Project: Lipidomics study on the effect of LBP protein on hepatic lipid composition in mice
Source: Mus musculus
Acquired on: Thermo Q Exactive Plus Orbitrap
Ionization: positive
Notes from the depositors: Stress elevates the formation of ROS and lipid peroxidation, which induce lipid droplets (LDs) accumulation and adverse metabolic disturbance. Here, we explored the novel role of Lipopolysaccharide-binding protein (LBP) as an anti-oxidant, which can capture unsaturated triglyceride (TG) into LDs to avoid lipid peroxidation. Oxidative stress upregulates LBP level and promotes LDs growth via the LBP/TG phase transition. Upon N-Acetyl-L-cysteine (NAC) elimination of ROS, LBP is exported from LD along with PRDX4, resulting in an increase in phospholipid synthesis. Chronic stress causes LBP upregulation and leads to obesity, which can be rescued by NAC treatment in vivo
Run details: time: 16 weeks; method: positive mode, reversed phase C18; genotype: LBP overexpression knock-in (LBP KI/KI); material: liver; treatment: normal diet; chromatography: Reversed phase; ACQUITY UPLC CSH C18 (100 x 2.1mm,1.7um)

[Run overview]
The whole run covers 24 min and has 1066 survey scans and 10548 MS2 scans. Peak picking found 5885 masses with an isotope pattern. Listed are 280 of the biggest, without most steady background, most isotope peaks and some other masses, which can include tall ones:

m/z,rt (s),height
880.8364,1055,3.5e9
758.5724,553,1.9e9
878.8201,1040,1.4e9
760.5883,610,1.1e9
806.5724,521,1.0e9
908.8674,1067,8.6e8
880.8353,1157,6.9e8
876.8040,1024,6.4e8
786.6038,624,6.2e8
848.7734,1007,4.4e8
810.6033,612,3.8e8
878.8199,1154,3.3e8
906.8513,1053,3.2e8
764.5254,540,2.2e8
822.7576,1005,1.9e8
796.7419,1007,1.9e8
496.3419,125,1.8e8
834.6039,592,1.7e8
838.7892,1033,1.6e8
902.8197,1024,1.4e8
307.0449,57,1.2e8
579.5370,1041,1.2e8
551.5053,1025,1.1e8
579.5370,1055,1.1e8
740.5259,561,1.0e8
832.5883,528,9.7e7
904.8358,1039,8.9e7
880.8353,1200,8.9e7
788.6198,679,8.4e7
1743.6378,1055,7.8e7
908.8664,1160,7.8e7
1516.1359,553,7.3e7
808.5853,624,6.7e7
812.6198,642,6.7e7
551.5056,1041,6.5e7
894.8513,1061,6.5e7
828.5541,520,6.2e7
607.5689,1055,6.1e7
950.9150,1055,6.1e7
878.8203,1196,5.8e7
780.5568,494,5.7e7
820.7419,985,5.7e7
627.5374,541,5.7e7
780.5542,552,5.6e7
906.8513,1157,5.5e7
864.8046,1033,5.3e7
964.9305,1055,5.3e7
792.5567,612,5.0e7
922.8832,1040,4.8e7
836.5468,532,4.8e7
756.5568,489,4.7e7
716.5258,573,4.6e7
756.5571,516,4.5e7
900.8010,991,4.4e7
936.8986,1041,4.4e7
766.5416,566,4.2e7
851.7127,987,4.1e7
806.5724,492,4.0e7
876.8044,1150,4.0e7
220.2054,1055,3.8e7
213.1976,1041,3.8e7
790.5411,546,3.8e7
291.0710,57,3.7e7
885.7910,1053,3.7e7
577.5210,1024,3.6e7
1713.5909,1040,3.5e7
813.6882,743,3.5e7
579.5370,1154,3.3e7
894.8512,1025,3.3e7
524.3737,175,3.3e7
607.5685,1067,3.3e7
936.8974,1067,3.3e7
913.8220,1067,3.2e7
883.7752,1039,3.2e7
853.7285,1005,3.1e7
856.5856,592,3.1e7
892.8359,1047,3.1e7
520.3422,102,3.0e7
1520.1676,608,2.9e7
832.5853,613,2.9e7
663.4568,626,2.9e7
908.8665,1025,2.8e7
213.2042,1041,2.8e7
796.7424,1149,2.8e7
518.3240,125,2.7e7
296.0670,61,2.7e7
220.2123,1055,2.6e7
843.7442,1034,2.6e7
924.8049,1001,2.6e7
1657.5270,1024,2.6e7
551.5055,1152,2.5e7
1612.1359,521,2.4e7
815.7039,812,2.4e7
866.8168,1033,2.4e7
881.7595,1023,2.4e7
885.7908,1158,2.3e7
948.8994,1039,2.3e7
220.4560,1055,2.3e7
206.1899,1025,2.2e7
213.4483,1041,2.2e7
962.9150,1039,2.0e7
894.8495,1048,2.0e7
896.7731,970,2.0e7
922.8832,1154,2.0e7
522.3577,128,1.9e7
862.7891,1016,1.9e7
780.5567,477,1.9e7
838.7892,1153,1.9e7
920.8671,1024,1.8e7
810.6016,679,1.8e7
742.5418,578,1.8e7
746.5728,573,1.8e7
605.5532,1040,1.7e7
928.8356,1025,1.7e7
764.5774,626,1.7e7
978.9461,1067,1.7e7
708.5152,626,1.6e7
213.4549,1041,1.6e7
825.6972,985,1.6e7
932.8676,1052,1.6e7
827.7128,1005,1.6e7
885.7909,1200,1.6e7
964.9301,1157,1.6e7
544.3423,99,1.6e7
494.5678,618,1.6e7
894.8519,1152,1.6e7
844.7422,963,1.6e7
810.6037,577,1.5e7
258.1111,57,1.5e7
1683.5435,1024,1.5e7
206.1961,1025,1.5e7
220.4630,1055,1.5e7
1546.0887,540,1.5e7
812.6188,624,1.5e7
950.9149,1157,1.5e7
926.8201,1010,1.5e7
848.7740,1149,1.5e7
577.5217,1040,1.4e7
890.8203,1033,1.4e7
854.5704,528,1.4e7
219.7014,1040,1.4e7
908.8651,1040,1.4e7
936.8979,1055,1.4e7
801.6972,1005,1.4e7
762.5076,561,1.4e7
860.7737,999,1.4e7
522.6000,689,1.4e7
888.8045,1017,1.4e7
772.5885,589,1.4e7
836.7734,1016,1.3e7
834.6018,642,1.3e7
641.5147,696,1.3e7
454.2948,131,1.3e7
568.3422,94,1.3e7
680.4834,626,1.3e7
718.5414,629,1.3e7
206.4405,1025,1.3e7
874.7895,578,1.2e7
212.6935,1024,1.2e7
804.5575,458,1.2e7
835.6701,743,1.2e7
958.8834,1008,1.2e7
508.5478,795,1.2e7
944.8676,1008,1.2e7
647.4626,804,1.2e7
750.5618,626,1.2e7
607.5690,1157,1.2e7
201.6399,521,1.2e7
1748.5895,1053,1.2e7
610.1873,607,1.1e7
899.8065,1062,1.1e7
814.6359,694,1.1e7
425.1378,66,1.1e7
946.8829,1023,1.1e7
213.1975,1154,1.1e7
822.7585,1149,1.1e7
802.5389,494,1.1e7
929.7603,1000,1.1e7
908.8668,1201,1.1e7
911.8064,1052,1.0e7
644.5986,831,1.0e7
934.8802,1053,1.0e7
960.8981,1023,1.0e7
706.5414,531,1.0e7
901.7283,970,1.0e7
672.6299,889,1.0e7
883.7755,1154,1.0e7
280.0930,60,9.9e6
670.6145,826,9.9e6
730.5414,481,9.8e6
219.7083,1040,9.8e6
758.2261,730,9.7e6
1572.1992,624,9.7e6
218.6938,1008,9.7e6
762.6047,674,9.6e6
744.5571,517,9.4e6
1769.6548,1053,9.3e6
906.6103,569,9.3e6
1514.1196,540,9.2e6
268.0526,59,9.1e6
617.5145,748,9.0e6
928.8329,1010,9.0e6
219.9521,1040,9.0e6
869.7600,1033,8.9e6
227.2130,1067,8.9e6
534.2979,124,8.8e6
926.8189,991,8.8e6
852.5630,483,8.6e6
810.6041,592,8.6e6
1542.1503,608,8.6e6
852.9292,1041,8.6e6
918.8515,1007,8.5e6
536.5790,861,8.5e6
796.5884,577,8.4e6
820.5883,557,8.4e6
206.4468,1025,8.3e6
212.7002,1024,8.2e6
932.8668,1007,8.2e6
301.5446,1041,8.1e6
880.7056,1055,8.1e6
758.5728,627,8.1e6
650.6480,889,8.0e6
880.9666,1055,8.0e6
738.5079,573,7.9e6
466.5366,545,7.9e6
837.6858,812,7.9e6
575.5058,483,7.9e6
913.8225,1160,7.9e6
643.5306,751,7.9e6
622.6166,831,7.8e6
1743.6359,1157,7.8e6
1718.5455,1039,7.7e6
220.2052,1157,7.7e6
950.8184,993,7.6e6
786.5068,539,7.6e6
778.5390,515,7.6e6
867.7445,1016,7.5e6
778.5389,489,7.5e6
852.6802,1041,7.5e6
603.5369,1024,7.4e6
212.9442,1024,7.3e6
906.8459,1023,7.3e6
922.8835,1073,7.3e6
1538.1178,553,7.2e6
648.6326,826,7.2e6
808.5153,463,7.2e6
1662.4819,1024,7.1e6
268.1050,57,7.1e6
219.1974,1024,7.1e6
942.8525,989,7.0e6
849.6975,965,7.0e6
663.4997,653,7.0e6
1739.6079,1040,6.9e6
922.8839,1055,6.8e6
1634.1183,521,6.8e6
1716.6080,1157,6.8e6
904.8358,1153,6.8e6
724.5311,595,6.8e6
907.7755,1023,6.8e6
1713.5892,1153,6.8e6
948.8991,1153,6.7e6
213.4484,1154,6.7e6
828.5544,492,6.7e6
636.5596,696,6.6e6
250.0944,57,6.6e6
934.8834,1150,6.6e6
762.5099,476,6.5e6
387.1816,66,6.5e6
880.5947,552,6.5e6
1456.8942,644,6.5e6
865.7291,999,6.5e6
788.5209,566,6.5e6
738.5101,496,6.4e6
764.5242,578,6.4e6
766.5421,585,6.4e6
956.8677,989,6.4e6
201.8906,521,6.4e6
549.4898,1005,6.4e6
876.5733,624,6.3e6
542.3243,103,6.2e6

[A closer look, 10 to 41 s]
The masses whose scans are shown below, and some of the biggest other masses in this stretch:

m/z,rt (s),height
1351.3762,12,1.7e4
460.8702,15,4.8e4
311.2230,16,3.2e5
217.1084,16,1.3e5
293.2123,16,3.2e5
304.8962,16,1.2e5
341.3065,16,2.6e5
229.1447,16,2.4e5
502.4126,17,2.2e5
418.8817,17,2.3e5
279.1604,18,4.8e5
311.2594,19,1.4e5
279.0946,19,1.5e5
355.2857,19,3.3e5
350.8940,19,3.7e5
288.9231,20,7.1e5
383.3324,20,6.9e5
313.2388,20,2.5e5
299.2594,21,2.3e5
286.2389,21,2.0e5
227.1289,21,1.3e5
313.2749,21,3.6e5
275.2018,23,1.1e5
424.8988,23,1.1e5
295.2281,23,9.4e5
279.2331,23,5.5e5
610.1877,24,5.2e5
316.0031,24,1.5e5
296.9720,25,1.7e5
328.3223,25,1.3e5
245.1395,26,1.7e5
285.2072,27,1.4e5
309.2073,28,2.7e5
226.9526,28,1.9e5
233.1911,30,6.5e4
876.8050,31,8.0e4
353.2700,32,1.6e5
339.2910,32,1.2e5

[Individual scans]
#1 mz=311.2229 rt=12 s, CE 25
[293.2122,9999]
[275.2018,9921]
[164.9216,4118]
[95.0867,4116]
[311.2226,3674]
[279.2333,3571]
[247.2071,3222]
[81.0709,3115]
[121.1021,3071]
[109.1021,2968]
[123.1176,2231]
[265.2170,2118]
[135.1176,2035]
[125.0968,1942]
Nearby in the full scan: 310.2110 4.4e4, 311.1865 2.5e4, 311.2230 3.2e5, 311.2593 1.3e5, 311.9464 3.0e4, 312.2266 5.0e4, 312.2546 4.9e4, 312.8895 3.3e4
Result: Ion formula C18H31O4+; adduct and structure open. Estimated probability 1.00.
Peak formulas, by exact mass:
- 81.0709 C6H9+
- 95.0867 C7H11+
- 109.1021 C8H13+
- 121.1021 C9H13+
- 123.1176 C9H15+
- 125.0968 C8H13O+
- 135.1176 C10H15+
- 247.2071 C17H27O+
- 275.2018 C18H27O2+
- 311.2226 C18H31O4+ precursor

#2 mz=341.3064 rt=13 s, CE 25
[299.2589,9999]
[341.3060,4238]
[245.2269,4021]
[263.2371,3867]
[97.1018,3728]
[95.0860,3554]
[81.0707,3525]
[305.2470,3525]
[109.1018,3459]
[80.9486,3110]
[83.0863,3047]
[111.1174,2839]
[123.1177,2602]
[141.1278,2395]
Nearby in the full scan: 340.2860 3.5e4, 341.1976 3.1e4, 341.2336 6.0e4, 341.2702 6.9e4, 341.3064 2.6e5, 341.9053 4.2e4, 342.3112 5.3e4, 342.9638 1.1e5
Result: Tentative composition C21H41O3+.

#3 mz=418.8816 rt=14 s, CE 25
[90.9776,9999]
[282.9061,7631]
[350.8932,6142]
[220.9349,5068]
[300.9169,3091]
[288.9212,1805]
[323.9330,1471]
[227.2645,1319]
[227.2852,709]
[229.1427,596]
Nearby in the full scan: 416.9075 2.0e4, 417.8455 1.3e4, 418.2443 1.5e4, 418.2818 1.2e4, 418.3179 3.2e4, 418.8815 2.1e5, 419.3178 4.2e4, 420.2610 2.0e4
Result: Likely inorganic or metal-containing ion. Estimated probability 0.80.

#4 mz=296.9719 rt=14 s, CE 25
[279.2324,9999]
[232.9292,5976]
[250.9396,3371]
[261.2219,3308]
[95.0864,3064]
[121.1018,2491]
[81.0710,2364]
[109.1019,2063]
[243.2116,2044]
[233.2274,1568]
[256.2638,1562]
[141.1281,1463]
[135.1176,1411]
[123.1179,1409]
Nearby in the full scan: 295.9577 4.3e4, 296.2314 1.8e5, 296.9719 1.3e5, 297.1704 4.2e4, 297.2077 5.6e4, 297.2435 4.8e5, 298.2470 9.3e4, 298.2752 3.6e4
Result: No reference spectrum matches. No confident formula. By mass alone: 95.0864 C7H11+, 81.0710 C6H9+. The spectrum may be mixed.

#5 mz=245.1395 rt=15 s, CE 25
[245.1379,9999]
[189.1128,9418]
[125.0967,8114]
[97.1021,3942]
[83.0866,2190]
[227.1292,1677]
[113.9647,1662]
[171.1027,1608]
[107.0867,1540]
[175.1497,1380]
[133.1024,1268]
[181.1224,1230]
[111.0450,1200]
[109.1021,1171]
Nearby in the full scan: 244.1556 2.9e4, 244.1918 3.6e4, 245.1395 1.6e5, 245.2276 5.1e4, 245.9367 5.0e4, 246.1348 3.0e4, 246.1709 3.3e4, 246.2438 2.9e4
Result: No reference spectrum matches. No confident formula. Precursor loses H2O to 227.1292, C6H10O5 to 83.0866. By mass alone: 171.1027 C9H15O3+, 125.0967 C8H13O+, 111.0450 C6H7O2+, 109.1021 C8H13+, 107.0867 C8H11+, 97.1021 C7H13+, 83.0866 C6H11+.

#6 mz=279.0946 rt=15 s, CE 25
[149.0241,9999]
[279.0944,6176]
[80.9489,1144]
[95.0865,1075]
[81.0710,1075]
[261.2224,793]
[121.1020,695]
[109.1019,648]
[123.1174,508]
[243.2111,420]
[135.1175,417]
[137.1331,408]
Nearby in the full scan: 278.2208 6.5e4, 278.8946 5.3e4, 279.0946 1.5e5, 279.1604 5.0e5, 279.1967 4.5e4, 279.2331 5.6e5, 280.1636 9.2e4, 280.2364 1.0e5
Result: Tentative composition C18H16OP+. The call may need more than this one scan. The spectrum may be mixed.

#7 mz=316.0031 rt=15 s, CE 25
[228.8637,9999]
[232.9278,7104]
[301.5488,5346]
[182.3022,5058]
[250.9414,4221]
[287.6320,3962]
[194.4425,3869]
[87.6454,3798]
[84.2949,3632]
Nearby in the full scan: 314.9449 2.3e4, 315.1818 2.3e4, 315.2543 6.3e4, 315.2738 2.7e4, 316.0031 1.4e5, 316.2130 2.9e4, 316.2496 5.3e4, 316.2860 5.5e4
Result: Likely inorganic or metal-containing ion. Estimated probability 0.80. The spectrum may be mixed.

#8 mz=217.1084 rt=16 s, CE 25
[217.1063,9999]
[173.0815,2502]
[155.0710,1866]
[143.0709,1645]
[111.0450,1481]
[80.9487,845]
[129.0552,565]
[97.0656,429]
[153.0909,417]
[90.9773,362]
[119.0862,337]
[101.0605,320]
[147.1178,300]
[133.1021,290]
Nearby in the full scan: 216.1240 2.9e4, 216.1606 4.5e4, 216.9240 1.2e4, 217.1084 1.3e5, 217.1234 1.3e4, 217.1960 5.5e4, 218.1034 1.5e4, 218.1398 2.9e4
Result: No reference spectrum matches. No confident formula. By mass alone: 147.1178 C11H15+, 111.0450 C6H7O2+, 101.0605 C5H9O2+, 97.0656 C6H9O+.

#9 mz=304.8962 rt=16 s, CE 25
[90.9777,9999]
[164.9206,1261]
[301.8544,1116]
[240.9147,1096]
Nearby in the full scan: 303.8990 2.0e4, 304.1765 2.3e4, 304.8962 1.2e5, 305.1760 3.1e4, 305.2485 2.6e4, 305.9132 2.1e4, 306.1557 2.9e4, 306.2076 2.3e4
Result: Likely inorganic or metal-containing ion. This scan alone may not settle the call. Estimated probability 0.78.

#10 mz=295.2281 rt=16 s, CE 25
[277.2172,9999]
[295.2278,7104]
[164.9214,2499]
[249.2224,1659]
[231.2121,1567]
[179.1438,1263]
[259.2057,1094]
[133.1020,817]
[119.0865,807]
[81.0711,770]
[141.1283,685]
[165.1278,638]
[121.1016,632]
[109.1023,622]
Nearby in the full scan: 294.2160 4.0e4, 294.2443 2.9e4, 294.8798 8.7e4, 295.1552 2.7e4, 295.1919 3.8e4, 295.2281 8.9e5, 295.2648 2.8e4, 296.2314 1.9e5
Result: Ion formula C18H31O3+; adduct and structure open.

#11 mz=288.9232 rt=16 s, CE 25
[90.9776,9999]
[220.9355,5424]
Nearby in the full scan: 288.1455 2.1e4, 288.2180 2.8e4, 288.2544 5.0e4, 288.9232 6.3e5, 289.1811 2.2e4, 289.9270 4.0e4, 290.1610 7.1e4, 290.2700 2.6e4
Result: Likely inorganic or metal-containing ion. Estimated probability 0.65.

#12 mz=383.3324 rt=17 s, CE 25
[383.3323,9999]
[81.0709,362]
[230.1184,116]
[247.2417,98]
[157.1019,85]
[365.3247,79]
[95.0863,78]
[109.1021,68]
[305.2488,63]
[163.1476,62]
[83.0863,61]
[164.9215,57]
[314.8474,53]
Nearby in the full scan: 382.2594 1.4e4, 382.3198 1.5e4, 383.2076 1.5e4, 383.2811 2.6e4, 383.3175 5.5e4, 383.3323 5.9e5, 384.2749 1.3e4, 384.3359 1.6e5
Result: C27H43O+; most likely C27H42O as [M+H]+. No structure assigned. Estimated probability 0.79.
Structure candidates, most likely first:
- 0.51 3,5-cholestadien-7-one, CC(C)CCCC(C)C1CCC2C3C(=O)C=C4C=CCCC4(C)C3CCC12C as [M+H]+
- 0.13 CC(C)CCCC(C)C1CCC2C3=CC=C4CC(=O)CCC4(C)C3CCC21C as [M+H]+
- 0.04 7-Oxocholesterol, CC(C)CCCC(C)C1CCC2C3C(=O)C=C4CC(O)CCC4(C)C3CCC12C as [M+H-H2O]+
- 0.04 CC(C)CCCC(C)C1CCC2C3C(C=O)=C4C=CCCC4(C)C3CCC12C as [M+H]+
- 0.28 not listed
Peak formulas, by exact mass:
- 81.0709 C6H9+
- 83.0863 C6H11+
- 95.0863 C7H11+
- 109.1021 C8H13+
- 157.1019 C12H13+
- 383.3323 C27H43O+ precursor

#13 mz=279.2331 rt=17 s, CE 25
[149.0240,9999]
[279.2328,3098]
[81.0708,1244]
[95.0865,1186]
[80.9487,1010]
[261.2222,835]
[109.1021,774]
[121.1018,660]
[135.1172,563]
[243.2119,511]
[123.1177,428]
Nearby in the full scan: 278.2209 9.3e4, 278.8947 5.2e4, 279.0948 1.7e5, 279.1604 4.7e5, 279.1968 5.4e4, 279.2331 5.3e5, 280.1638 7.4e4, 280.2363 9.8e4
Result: Ion formula C18H31O2+; adduct and structure open. The spectrum may be mixed.

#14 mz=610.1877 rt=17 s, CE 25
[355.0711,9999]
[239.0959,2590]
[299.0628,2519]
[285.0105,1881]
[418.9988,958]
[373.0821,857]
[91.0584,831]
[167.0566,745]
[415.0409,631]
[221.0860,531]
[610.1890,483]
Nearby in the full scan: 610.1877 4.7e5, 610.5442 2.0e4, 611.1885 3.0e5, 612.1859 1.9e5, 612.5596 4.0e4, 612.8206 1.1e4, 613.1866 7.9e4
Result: Likely siloxane background ion. Estimated probability 0.95.

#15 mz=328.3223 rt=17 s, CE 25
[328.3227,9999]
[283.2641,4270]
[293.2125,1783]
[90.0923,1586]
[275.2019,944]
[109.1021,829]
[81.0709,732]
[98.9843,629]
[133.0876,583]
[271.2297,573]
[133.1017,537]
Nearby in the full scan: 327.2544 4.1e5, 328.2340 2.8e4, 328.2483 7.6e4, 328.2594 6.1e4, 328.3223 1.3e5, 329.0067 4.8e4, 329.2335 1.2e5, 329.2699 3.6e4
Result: Ion formula C20H42NO2+; adduct and structure open. The spectrum may be mixed.

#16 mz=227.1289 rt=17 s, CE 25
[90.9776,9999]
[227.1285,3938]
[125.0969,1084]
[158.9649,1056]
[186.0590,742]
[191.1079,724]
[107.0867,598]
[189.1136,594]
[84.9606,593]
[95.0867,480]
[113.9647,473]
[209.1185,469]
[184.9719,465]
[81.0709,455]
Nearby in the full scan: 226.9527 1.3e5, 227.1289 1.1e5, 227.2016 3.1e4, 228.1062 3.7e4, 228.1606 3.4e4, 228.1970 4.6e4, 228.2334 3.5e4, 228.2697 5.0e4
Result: Tentative composition C12H19O4+. May be an in-source fragment. Much of the strong signal is not assigned to this ion. The spectrum may be mixed.

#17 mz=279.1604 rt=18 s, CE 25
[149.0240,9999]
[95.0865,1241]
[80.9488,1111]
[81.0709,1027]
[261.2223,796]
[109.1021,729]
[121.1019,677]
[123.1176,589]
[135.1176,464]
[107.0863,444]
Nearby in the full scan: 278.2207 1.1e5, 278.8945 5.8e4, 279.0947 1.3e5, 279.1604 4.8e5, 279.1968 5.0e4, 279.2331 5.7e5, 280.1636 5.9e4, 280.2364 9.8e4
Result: C16H23O4+; most likely C16H22O4 as [M+H]+. No structure assigned. Estimated probability 1.00. Likely class: Benzene and substituted derivatives. The spectrum may be mixed.
Structure candidates for C16H22O4 [M+H]+, most likely first:
- 0.20 Dibutyl phthalate, CCCCOC(=O)c1ccccc1C(=O)OCCCC
- 0.09 Octyl hydrogen phthalate, CCCCCCCCOC(=O)c1ccccc1C(=O)O
- 0.07 Diisobutyl phthalate, CC(C)COC(=O)c1ccccc1C(=O)OCC(C)C
- 0.07 MEHP, CCCCC(CC)COC(=O)c1ccccc1C(=O)O
- 0.04 Di-tert-butyl phthalate, CC(C)(C)OC(=O)c1ccccc1C(=O)OC(C)(C)C
- 0.53 not listed
Peak formulas, by exact mass:
- 81.0709 C6H9+
- 95.0865 C7H11+
- 107.0863 C8H11+
- 109.1021 C8H13+
- 121.1019 C9H13+
- 123.1176 C9H15+
- 135.1176 C10H15+
- 149.0240 C8H5O3+

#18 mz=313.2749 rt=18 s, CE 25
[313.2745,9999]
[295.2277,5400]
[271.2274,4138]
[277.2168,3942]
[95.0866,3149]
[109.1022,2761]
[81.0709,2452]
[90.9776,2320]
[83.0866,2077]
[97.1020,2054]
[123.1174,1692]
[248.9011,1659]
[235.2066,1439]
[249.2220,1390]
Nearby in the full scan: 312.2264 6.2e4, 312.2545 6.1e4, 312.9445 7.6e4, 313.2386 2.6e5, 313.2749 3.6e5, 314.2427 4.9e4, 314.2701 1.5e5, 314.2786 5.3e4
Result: Ion formula C19H37O3+; adduct and structure open. May be an in-source fragment. Estimated probability 0.99. The spectrum may be mixed.
Peak formulas, by exact mass:
- 81.0709 C6H9+
- 83.0866 C6H11+
- 95.0866 C7H11+
- 97.1020 C7H13+
- 109.1022 C8H13+
- 123.1174 C9H15+
- 235.2066 C16H27O+
- 313.2745 C19H37O3+ precursor

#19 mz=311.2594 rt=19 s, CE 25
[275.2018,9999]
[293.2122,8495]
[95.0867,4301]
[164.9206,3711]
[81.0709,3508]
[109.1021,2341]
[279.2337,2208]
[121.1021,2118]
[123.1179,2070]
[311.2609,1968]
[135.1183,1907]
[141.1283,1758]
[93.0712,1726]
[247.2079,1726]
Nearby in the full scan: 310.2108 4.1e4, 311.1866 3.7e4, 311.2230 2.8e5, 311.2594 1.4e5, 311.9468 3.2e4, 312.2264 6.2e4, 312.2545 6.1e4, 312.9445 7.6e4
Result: Tentative composition C19H35O3+. May be an in-source fragment. Estimated probability 0.76. The spectrum may be mixed.
Peak formulas, by exact mass:
- 81.0709 C6H9+
- 93.0712 C7H9+
- 95.0867 C7H11+
- 109.1021 C8H13+
- 121.1021 C9H13+
- 123.1179 C9H15+
- 135.1183 C10H15+
- 141.1283 C9H17O+
- 247.2079 C17H27O+
- 279.2337 C18H31O2+
- 311.2609 C19H35O3+ precursor

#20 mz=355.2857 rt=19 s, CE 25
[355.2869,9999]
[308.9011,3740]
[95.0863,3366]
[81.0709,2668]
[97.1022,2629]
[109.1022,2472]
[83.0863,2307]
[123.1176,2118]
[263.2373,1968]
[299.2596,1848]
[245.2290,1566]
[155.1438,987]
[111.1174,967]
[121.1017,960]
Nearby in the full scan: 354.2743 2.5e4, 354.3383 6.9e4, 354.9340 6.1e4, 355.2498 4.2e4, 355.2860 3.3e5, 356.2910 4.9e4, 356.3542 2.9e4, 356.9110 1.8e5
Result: Ion formula C21H39O4+; adduct and structure open. Estimated probability 0.99.
Peak formulas, by exact mass:
- 81.0709 C6H9+
- 83.0863 C6H11+
- 95.0863 C7H11+
- 97.1022 C7H13+
- 109.1022 C8H13+
- 111.1174 C8H15+
- 121.1017 C9H13+
- 123.1176 C9H15+
- 155.1438 C10H19O+
- 245.2290 C18H29+
- 299.2596 C18H35O3+
- 355.2869 C21H39O4+ precursor

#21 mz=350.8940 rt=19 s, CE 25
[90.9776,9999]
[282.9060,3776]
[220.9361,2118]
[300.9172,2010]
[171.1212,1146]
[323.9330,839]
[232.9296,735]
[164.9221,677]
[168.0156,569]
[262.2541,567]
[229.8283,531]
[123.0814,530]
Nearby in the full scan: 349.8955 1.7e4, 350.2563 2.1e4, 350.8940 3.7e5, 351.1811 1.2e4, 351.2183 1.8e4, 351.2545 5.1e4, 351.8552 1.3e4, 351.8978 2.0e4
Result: Likely inorganic or metal-containing ion. Estimated probability 0.80.

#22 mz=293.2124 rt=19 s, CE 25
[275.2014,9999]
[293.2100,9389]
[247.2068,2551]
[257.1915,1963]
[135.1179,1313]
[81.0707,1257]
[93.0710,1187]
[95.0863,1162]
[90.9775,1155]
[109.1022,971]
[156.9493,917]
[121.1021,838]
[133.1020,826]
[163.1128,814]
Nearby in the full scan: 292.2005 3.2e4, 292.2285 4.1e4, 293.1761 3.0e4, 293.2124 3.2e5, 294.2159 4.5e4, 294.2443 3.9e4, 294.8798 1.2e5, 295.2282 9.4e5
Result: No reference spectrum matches. No confident formula. Precursor loses 2 H2O to 257.1915, CH2O2 to 247.2068. By mass alone: 163.1128 C11H15O+, 135.1179 C10H15+, 133.1020 C10H13+, 121.1021 C9H13+, 109.1022 C8H13+, 95.0863 C7H11+, 93.0710 C7H9+, 81.0707 C6H9+.

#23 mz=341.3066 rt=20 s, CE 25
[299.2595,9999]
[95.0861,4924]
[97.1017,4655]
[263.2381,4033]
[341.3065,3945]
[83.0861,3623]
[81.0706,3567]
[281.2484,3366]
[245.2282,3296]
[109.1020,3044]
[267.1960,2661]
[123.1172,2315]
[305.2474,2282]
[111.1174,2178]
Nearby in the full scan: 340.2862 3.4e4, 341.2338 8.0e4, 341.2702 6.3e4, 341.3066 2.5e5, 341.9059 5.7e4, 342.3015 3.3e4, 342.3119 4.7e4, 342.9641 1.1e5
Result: C21H41O3+; most likely C21H40O3 as [M+H]+. No structure assigned. Estimated probability 0.81.
Peak formulas, by exact mass:
- 81.0706 C6H9+
- 83.0861 C6H11+
- 95.0861 C7H11+
- 97.1017 C7H13+
- 109.1020 C8H13+
- 111.1174 C8H15+
- 123.1172 C9H15+
- 245.2282 C18H29+
- 263.2381 C18H31O+
- 299.2595 C18H35O3+
- 341.3065 C21H41O3+ precursor

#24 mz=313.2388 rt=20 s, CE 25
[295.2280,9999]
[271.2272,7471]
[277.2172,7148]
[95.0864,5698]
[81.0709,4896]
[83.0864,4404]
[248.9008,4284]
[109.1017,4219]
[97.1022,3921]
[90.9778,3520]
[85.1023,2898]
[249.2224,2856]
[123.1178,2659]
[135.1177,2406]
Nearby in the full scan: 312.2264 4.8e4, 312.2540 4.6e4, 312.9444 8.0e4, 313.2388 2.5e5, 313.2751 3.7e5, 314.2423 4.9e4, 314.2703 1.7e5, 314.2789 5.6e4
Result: Ion formula C18H33O4+; adduct and structure open. Estimated probability 1.00. The spectrum may be mixed.
Peak formulas, by exact mass:
- 81.0709 C6H9+
- 83.0864 C6H11+
- 85.1023 C6H13+
- 95.0864 C7H11+
- 97.1022 C7H13+
- 109.1017 C8H13+
- 123.1178 C9H15+
- 135.1177 C10H15+
- 249.2224 C17H29O+

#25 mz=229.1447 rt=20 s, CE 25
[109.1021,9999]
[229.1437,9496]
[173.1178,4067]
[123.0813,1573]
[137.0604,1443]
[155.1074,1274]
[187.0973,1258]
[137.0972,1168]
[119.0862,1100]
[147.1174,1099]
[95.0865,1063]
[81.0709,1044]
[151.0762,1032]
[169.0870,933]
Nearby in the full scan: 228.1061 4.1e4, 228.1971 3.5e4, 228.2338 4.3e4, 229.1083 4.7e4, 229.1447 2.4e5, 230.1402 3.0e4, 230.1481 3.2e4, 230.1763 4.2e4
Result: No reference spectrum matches. No confident formula. Precursor loses C3H6 to 187.0973. By mass alone: 137.0972 C9H13O+, 123.0813 C8H11O+, 109.1021 C8H13+, 95.0865 C7H11+, 81.0709 C6H9+.

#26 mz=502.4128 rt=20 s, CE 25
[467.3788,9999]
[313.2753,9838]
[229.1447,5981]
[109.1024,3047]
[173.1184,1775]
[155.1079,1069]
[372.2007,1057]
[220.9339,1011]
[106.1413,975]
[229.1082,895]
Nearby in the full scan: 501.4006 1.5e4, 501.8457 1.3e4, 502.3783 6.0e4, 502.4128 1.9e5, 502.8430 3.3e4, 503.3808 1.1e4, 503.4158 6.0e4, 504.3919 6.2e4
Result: Ion formula C28H56NO6+; adduct and structure open. Estimated probability 1.00. Likely class: Glycerolipids.
Peak formulas, by exact mass:
- 109.1024 C8H13+
- 155.1079 C9H15O2+
- 173.1184 C9H17O3+
- 229.1082 C11H17O5+
- 229.1447 C12H21O4+
- 313.2753 C19H37O3+

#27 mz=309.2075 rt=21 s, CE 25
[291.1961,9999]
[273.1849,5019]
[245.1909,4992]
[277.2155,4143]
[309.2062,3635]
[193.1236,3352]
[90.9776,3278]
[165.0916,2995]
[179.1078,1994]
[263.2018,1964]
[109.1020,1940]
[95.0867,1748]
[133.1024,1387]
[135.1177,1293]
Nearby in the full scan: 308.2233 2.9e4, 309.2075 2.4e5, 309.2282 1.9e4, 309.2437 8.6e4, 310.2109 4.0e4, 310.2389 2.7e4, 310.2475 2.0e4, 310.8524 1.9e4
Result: Ion formula C18H29O4+; adduct and structure open.

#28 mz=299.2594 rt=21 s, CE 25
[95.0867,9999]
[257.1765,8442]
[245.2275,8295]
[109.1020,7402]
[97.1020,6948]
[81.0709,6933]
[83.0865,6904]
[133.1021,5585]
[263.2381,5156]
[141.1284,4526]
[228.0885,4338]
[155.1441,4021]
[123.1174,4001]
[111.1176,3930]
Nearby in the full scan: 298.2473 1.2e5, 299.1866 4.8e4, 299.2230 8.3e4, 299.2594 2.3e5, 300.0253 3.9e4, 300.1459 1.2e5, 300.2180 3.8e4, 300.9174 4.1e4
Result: C18H35O3+; most likely C18H34O3 as [M+H]+. No structure assigned. Estimated probability 0.77.
Structure candidates for C18H34O3 [M+H]+, most likely first:
- 0.11 FA 18:1+1O, CCCCCCCCC1OC1CCCCCCCC(=O)O
- 0.05 10-Oxooctadecanoic acid, CCCCCCCCC(=O)CCCCCCCCC(=O)O
- 0.04 12-Oxooctadecanoic acid, CCCCCCC(=O)CCCCCCCCCCC(=O)O
- 0.80 not listed
Peak formulas, by exact mass:
- 81.0709 C6H9+
- 83.0865 C6H11+
- 95.0867 C7H11+
- 97.1020 C7H13+
- 109.1020 C8H13+
- 111.1176 C8H15+
- 123.1174 C9H15+
- 133.1021 C10H13+
- 141.1284 C9H17O+
- 155.1441 C10H19O+
- 245.2275 C18H29+
- 263.2381 C18H31O+

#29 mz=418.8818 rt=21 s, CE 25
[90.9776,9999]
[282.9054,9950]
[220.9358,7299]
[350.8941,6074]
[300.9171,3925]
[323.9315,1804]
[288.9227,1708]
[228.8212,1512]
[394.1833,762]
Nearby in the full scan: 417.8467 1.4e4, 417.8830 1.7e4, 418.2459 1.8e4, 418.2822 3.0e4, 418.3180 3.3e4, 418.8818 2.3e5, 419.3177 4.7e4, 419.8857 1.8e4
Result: Likely inorganic or metal-containing ion. Estimated probability 0.80.

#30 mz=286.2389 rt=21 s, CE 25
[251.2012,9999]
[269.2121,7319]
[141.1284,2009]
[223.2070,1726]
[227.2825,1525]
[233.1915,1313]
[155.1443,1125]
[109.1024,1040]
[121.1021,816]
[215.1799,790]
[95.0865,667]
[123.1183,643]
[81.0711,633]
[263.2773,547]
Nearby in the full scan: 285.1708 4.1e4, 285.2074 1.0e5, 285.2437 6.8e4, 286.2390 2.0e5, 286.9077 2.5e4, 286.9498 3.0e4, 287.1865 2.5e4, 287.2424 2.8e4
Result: C16H32NO3+; most likely C16H28O3 as [M+NH4]+. No structure assigned.

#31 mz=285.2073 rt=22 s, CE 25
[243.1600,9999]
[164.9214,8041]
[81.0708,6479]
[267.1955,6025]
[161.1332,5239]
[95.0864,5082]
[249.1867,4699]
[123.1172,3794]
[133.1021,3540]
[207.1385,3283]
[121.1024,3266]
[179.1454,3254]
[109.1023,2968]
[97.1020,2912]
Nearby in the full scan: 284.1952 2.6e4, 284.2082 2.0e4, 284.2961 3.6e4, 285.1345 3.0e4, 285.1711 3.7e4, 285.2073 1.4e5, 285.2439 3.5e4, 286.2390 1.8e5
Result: Ion formula C16H29O4+; adduct and structure open. Estimated probability 0.98.
Peak formulas, by exact mass:
- 81.0708 C6H9+
- 95.0864 C7H11+
- 97.1020 C7H13+
- 109.1023 C8H13+
- 121.1024 C9H13+
- 123.1172 C9H15+
- 133.1021 C10H13+
- 179.1454 C12H19O+
- 249.1867 C16H25O2+

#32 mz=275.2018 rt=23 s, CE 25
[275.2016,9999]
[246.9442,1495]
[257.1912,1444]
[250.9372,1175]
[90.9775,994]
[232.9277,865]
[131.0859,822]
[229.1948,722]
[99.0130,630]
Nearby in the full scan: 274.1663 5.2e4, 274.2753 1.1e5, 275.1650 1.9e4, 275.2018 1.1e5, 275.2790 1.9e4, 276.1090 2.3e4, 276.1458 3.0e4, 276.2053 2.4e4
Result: Tentative composition C18H27O2+.

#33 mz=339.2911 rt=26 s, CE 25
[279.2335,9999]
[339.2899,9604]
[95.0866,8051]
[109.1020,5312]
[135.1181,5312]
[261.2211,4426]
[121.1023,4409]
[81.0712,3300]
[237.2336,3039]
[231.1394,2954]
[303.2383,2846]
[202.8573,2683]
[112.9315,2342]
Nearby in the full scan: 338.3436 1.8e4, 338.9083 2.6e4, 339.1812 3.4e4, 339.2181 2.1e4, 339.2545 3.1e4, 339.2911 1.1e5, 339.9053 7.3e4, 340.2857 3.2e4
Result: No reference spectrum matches. Tentative formulas, best first: C21H39O3+ 0.67. Under C21H39O3+: fragments: 279.2335 C18H31O2+, 135.1181 C10H15+, 121.1023 C9H13+, 109.1020 C8H13+, 95.0866 C7H11+, 81.0712 C6H9+.

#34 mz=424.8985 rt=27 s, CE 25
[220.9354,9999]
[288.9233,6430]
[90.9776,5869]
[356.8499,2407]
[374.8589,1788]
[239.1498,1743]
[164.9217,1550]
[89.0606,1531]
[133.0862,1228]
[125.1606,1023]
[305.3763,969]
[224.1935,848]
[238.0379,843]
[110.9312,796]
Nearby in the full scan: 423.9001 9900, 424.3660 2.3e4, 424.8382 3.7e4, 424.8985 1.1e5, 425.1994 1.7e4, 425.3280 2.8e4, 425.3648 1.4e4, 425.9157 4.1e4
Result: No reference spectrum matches. No confident formula. By mass alone: 89.0606 C4H9O2+. Possible markers: 89.0606 (polyethylene glycol unit).

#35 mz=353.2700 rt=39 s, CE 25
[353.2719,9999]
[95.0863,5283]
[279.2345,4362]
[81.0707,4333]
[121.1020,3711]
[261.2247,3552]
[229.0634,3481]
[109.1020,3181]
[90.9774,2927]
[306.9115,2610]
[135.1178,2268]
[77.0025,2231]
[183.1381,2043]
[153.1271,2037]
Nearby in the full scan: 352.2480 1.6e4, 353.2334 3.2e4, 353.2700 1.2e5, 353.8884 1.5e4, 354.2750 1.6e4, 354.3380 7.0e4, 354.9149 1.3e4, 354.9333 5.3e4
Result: Tentatively the lipid MG 18:3 (C21H36O4, [M+H]+). Estimated probability 0.68.
Peak formulas, by exact mass:
- 81.0707 C6H9+
- 95.0863 C7H11+
- 109.1020 C8H13+
- 121.1020 C9H13+
- 135.1178 C10H15+
- 279.2345 C18H31O2+
- 353.2719 C21H37O4+ precursor

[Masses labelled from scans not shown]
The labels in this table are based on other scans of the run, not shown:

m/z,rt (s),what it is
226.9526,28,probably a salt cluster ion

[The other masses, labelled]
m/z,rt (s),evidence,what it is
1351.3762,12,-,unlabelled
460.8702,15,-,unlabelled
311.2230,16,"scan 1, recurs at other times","C18H31O4+ (perhaps background, or a peak's tail)"
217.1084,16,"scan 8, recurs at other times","unlabelled (perhaps background, or a peak's tail)"
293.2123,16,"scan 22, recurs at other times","unlabelled (perhaps background, or a peak's tail)"
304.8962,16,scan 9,probably an inorganic or metal-containing ion
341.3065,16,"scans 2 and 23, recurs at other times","probably C21H40O3 [M+H]+ (perhaps background, or a peak's tail)"
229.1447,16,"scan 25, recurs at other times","unlabelled (perhaps background, or a peak's tail)"
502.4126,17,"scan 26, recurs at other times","C28H56NO6+ (perhaps background, or a peak's tail)"
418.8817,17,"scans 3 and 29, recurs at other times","probably an inorganic or metal-containing ion (perhaps background, or a peak's tail)"
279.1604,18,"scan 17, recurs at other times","probably C16H22O4 [M+H]+ (the spectrum may be mixed) (perhaps background, or a peak's tail)"
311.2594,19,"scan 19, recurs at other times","tentatively C19H35O3+ (the spectrum may be mixed) (perhaps background, or a peak's tail)"
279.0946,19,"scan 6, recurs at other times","tentatively C18H16OP+ (the spectrum may be mixed) (perhaps background, or a peak's tail)"
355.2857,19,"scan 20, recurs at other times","C21H39O4+ (perhaps background, or a peak's tail)"
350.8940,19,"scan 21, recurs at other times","probably an inorganic or metal-containing ion (perhaps background, or a peak's tail)"
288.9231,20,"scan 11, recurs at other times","probably an inorganic or metal-containing ion (perhaps background, or a peak's tail)"
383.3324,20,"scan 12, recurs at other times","probably C27H42O [M+H]+ (perhaps background, or a peak's tail)"
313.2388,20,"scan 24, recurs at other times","C18H33O4+ (the spectrum may be mixed) (perhaps background, or a peak's tail)"
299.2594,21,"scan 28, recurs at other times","probably C18H34O3 [M+H]+ (perhaps background, or a peak's tail)"
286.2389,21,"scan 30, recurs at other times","probably C16H28O3 [M+NH4]+ (perhaps background, or a peak's tail)"
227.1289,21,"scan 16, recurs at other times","tentatively C12H19O4+ (the spectrum may be mixed) (perhaps background, or a peak's tail)"
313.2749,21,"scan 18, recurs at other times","C19H37O3+ (the spectrum may be mixed) (perhaps background, or a peak's tail)"
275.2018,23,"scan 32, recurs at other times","tentatively C18H27O2+ (perhaps background, or a peak's tail)"
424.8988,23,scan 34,unlabelled
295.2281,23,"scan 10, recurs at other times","probably C18H31O3+ (perhaps background, or a peak's tail)"
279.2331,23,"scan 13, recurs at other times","probably C18H31O2+ (the spectrum may be mixed) (perhaps background, or a peak's tail)"
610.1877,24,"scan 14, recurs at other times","probably a siloxane background ion (perhaps background, or a peak's tail)"
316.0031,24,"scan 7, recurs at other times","probably an inorganic or metal-containing ion (perhaps background, or a peak's tail)"
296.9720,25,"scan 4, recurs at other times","unlabelled (perhaps background, or a peak's tail)"
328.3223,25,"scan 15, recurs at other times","probably C20H42NO2+ (the spectrum may be mixed) (perhaps background, or a peak's tail)"
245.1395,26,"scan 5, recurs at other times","unlabelled (perhaps background, or a peak's tail)"
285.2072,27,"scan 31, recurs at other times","C16H29O4+ (perhaps background, or a peak's tail)"
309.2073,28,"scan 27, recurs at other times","probably C18H29O4+ (perhaps background, or a peak's tail)"
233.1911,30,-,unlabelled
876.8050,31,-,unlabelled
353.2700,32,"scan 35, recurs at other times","tentatively MG 18:3, C21H36O4 [M+H]+ (perhaps background, or a peak's tail)"
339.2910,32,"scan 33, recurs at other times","unlabelled (perhaps background, or a peak's tail)"